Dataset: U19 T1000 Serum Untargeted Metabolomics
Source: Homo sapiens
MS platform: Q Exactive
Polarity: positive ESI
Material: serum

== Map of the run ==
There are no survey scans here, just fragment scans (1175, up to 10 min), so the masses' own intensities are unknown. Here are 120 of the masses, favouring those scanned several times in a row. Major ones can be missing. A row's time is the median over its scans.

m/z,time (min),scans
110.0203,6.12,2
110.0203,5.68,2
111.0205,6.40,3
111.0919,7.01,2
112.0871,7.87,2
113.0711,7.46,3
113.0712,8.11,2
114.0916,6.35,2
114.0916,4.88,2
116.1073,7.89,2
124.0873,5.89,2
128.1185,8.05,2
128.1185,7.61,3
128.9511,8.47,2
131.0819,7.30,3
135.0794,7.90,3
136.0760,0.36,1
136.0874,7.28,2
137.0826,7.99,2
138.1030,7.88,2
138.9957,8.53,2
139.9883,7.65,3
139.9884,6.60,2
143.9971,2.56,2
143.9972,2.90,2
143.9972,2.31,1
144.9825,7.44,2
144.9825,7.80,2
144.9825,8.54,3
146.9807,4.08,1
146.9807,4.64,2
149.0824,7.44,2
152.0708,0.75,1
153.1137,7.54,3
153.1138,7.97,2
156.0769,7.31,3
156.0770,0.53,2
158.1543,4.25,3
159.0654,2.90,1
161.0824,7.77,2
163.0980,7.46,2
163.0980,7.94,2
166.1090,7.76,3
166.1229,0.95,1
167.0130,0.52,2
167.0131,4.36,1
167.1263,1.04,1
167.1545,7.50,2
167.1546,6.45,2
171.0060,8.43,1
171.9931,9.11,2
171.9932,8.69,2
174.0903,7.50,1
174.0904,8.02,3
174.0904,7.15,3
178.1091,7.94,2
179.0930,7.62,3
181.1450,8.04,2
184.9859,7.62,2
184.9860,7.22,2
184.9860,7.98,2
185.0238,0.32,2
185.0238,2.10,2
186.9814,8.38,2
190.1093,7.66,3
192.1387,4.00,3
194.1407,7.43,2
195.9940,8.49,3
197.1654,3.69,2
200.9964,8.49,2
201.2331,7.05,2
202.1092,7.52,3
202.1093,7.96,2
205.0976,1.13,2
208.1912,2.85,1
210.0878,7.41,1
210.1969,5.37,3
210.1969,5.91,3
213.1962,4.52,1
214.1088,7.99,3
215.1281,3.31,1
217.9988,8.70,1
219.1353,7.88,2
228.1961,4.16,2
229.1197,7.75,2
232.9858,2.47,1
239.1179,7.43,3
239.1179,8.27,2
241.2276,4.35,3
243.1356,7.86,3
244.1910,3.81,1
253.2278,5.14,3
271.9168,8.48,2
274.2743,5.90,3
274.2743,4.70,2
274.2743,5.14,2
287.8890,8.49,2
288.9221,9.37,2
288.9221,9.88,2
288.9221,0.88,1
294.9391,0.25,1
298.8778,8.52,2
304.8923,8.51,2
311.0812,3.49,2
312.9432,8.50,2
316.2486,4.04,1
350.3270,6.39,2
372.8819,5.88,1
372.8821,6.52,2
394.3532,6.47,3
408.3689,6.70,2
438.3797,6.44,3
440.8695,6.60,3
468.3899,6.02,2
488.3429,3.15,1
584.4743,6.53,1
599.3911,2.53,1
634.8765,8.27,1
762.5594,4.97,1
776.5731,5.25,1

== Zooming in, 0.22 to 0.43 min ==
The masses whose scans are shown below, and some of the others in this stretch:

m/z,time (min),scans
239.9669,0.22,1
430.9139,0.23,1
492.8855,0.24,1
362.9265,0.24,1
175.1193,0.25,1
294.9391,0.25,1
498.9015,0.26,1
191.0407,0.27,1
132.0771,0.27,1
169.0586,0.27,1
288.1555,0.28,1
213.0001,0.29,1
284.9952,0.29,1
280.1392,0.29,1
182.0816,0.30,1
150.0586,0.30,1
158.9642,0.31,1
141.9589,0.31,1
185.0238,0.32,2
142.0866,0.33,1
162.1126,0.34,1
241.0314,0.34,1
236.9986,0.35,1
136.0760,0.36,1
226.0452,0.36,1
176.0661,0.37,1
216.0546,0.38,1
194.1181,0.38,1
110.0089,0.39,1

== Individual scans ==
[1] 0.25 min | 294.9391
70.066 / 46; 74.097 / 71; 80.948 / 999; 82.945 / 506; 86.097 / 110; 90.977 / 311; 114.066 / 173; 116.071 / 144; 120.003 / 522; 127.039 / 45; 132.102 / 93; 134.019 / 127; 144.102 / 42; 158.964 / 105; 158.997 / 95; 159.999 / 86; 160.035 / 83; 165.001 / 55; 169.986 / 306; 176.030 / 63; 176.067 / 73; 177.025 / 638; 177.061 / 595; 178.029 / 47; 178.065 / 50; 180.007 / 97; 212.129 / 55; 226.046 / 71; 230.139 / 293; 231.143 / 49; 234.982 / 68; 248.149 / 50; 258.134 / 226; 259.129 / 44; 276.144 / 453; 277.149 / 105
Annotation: Reads as salt cluster ion. A better scan would help confirm this.

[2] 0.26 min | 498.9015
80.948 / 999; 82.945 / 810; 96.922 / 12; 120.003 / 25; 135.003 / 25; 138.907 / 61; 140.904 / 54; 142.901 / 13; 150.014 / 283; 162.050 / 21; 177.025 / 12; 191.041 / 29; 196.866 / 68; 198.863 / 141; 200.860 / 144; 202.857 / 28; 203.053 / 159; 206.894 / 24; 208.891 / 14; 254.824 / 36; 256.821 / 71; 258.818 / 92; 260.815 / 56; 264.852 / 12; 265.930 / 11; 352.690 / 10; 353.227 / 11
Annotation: Reads as salt cluster ion.

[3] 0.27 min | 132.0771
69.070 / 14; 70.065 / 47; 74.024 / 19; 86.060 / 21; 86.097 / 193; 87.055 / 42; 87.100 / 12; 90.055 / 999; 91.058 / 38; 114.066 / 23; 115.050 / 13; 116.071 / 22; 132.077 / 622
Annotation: [M+H]+ of C4H9N3O2, probably Creatine, CN(CC(=O)O)C(=N)N. Likely class: Carboxylic acids and derivatives.
Peak formulas, by exact mass:
- 132.077 C4H10N3O2+ (precursor)
- 90.055 C3H8NO2+
- 87.055 C3H7N2O+
Possible structures for C4H9N3O2 [M+H]+ (probability):
- Creatine, CN(CC(=O)O)C(=N)N (0.89)
- none of these (0.11)

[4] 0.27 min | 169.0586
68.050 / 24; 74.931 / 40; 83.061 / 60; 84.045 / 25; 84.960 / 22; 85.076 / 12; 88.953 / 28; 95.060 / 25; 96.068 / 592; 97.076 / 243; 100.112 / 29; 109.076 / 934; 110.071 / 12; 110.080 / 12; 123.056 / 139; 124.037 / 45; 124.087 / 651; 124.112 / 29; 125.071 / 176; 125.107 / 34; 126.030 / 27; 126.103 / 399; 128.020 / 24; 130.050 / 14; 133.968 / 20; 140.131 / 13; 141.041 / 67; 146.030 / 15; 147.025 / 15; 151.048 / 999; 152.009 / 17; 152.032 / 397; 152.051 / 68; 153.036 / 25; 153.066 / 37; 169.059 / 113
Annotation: [M+Na]+ of C5H10N2O3: Glutamine, NC(=O)CCC(N)C(=O)O.

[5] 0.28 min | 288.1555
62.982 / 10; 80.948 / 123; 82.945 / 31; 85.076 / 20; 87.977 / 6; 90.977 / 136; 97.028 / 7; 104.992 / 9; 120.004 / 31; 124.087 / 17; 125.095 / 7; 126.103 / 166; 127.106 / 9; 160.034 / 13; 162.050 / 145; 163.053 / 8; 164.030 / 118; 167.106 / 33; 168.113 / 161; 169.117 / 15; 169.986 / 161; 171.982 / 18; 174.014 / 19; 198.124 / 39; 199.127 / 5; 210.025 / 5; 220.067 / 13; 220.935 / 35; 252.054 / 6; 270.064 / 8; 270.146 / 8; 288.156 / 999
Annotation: Neutral losses: C6H10O5 to 126.103, C8H13NO5 to 85.076. Small ions: 168.113 C8H14N3O+, 126.103 C6H12N3+, 124.087 C6H10N3+, 85.076 C4H9N2+. No formula scored well. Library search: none.

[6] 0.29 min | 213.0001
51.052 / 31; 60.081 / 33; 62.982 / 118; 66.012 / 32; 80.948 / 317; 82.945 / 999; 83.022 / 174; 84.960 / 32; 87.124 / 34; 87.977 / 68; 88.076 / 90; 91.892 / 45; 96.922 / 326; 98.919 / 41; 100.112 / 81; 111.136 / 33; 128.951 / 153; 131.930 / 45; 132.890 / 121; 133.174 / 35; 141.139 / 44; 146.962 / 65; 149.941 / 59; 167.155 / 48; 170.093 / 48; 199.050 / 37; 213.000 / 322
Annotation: Reads as inorganic or metal-containing ion.

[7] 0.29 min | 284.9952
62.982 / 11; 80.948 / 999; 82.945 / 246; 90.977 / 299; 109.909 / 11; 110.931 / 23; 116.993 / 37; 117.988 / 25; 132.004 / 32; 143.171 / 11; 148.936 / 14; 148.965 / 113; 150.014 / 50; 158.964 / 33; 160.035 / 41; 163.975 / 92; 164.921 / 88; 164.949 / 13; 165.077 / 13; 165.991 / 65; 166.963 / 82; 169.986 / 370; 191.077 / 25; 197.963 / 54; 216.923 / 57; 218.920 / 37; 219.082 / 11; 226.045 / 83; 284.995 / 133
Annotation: Reads as inorganic or metal-containing ion.

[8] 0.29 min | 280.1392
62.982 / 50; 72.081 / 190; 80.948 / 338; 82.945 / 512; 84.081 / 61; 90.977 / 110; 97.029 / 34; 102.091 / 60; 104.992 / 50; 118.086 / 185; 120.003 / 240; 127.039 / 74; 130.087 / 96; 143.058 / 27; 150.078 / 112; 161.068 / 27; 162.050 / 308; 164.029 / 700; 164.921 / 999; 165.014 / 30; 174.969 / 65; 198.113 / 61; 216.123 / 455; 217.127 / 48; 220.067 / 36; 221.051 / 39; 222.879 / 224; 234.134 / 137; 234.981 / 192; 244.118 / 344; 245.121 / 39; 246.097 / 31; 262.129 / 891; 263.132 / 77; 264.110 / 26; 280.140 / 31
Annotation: Ion C11H22NO7+, likely [M+H]+ of C11H21NO7; structure open. Much of the strong signal is not assigned to this ion.

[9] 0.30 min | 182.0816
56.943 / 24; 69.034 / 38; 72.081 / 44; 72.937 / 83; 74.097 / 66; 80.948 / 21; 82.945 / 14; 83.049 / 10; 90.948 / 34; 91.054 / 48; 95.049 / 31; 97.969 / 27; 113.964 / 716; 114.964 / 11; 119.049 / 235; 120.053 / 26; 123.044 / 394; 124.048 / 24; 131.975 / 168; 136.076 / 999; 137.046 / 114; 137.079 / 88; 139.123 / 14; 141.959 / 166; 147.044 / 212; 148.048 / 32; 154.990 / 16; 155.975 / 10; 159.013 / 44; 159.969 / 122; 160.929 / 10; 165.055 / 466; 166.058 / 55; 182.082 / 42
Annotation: [M+H]+ of C9H11NO3: Tyrosine, NC(Cc1ccc(O)cc1)C(=O)O. Likely class: Carboxylic acids and derivatives.
Peak formulas, by exact mass:
- 182.082 C9H12NO3+ (precursor)
- 165.055 C9H9O3+
- 147.044 C9H7O2+
- 136.076 C8H10NO+ tyrosine immonium
- 123.044 C7H7O2+
- 119.049 C8H7O+
- 91.054 C7H7+ benzyl/tropylium
Possible structures for C9H11NO3 [M+H]+ (probability):
- Tyrosine, NC(Cc1ccc(O)cc1)C(=O)O (0.94)
- none of these (0.06)

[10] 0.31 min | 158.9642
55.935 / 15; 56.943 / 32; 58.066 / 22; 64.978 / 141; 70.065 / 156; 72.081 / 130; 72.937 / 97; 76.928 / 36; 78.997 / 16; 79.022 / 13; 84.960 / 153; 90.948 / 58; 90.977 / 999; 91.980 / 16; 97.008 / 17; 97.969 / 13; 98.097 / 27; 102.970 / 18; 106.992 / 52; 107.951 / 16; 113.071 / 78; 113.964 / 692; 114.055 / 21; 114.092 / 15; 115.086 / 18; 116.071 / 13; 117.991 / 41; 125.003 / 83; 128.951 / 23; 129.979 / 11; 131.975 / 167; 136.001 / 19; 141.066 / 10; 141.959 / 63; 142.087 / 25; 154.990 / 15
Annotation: Reads as salt cluster ion.

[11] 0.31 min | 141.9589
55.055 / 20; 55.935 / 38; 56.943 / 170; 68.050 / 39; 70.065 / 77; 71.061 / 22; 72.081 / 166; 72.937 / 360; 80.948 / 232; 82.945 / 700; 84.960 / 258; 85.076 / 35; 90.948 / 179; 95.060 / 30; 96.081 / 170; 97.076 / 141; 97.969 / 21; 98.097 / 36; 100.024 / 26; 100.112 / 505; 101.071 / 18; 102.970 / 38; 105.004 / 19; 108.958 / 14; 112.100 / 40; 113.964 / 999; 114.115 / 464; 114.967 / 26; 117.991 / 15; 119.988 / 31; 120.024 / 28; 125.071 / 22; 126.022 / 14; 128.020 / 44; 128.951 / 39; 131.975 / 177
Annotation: Reads as inorganic or metal-containing ion.

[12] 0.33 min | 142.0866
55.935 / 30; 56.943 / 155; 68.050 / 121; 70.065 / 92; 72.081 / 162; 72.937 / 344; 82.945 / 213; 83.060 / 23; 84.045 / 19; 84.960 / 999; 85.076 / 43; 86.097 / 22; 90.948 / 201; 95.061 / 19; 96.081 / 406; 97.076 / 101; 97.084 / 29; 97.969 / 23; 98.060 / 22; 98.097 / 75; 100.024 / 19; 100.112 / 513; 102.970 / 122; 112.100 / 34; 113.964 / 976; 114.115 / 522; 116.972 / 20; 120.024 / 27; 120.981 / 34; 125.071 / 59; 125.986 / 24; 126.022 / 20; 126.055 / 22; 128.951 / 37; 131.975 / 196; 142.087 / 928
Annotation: Ion C7H12NO2+, likely [M+H]+ of C7H11NO2; structure open. Much of the strong signal is not assigned to this ion.

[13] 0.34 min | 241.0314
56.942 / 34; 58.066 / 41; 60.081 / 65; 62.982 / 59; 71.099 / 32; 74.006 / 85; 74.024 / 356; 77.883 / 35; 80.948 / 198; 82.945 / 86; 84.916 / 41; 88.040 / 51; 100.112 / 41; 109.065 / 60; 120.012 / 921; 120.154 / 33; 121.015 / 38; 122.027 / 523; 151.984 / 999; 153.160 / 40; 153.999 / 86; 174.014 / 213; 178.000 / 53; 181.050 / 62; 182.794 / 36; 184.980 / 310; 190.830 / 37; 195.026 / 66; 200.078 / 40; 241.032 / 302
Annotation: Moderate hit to Cystine, NC(CSSCC(N)C(=O)O)C(=O)O; C6H12N2O4S2 as [M+H]+. The formula is firmer than the structure. Belongs to Carboxylic acids and derivatives.
Peak formulas, by exact mass:
- 241.032 C6H13N2O4S2+ (precursor)
- 195.026 C5H11N2O2S2+
- 178.000 C5H8NO2S2+
- 153.999 C3H8NO2S2+
- 151.984 C3H6NO2S2+
- 122.027 C3H8NO2S+
- 120.012 C3H6NO2S+
- 88.040 C3H6NO2+
- 74.024 C2H4NO2+
- 74.006 C2H4NS+

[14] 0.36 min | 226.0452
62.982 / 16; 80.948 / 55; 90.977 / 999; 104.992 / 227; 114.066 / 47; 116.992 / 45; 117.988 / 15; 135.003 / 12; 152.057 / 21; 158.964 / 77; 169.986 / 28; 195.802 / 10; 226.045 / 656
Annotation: Elutes with scan 9, and together they fit one molecule, C9H11NO3, as [M+H]+ there and [M+2Na-H]+ here. Going by this scan only: Reads as inorganic or metal-containing ion.

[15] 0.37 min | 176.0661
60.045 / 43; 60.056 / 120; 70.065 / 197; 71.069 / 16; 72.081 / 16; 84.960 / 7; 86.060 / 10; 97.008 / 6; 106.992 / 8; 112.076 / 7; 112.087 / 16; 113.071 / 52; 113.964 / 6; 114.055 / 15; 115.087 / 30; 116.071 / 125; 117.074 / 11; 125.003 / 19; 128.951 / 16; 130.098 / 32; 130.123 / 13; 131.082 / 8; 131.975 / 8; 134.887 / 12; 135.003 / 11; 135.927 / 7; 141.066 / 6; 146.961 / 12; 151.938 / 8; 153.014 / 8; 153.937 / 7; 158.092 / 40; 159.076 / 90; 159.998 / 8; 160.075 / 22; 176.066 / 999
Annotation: Small ions: 113.071 C5H9N2O+, 60.045 C2H6NO+. No formula scored well. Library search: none.

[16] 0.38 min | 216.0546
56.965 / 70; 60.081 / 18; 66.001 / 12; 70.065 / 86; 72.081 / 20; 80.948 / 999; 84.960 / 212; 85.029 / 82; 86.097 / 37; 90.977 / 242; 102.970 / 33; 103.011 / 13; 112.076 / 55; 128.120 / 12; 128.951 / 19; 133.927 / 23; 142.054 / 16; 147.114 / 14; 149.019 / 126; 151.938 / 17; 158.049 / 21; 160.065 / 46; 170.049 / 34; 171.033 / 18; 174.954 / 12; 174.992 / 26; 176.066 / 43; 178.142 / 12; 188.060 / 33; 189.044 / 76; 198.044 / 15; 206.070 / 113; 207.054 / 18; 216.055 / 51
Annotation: Small ions: 112.076 C6H10NO+, 85.029 C4H5O2+, 70.065 C4H8N+. No formula scored well. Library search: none.

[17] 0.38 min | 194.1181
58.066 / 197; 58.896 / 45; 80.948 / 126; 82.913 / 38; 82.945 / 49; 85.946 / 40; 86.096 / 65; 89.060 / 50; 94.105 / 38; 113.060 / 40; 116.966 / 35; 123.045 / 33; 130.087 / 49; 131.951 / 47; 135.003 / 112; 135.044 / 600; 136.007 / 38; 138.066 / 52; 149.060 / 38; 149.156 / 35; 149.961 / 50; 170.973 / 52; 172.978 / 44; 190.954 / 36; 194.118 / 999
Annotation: Ion C11H16NO2+, likely [M+H]+ of C11H15NO2; structure open. A better scan would help confirm this.
Peak formulas, by exact mass:
- 194.118 C11H16NO2+ (precursor)
- 149.060 C9H9O2+
- 135.044 C8H7O2+
- 130.087 C6H12NO2+
- 123.045 C7H7O2+
- 113.060 C6H9O2+
- 86.096 C5H12N+
- 58.066 C3H8N+

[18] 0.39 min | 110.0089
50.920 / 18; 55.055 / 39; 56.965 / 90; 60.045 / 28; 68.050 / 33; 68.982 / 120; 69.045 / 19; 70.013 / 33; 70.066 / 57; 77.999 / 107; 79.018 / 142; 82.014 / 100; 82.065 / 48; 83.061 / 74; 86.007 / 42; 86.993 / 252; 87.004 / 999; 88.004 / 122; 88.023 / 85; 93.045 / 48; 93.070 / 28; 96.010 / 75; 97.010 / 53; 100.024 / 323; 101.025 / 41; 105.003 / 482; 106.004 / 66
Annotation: Reads as magnesium adduct ion (MgC3H4NO2+).

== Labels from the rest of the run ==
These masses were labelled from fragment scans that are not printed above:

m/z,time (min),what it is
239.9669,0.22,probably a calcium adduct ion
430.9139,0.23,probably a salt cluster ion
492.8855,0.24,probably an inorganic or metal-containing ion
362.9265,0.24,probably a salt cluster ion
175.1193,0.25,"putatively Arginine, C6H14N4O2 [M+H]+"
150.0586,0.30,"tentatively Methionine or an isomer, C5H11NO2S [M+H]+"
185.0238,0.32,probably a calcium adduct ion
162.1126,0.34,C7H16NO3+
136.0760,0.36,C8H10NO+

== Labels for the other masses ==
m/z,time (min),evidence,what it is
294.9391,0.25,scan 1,probably a salt cluster ion
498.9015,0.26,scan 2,probably a salt cluster ion
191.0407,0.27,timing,probably [M+2Na-H]+ of the molecule that gives 169.0586 (likely Glutamine)
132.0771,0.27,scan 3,"likely Creatine, C4H9N3O2 [M+H]+"
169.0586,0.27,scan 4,"likely Glutamine, C5H10N2O3 [M+Na]+"
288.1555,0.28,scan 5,unlabelled
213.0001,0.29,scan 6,probably an inorganic or metal-containing ion
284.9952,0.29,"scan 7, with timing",probably [M+2Na-H]+ of the molecule that gives 241.0314 (tentatively Cystine or an isomer)
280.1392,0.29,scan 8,probably C11H21NO7 [M+H]+ (the spectrum may be mixed)
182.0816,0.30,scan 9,"Tyrosine, C9H11NO3 [M+H]+"
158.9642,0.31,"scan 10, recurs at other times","probably a salt cluster ion (perhaps background, or a peak's tail)"
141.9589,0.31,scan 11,probably an inorganic or metal-containing ion
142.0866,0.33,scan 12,probably C7H11NO2 [M+H]+ (the spectrum may be mixed)
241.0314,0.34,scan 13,"tentatively Cystine or an isomer, C6H12N2O4S2 [M+H]+"
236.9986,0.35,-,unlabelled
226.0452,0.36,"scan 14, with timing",probably [M+2Na-H]+ of the molecule that gives 182.0816 (Tyrosine)
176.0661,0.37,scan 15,unlabelled
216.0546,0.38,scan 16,unlabelled
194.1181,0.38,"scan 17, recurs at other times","probably C11H15NO2 [M+H]+ (perhaps background, or a peak's tail)"
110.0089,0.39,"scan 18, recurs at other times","probably a magnesium adduct ion (perhaps background, or a peak's tail)"

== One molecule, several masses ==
- At 0.27 min, 2 masses probably come from one molecule, likely Glutamine (C5H10N2O3): 169.0586 [M+Na]+ and 191.0407 [M+2Na-H]+.
- At 0.30 min, 2 masses probably come from one molecule, Tyrosine (C9H11NO3): 182.0816 [M+H]+ and 226.0452 [M+2Na-H]+.
- At 0.34 min, 2 masses probably come from one molecule, tentatively Cystine or an isomer (C6H12N2O4S2): 241.0314 [M+H]+ and 284.9952 [M+2Na-H]+.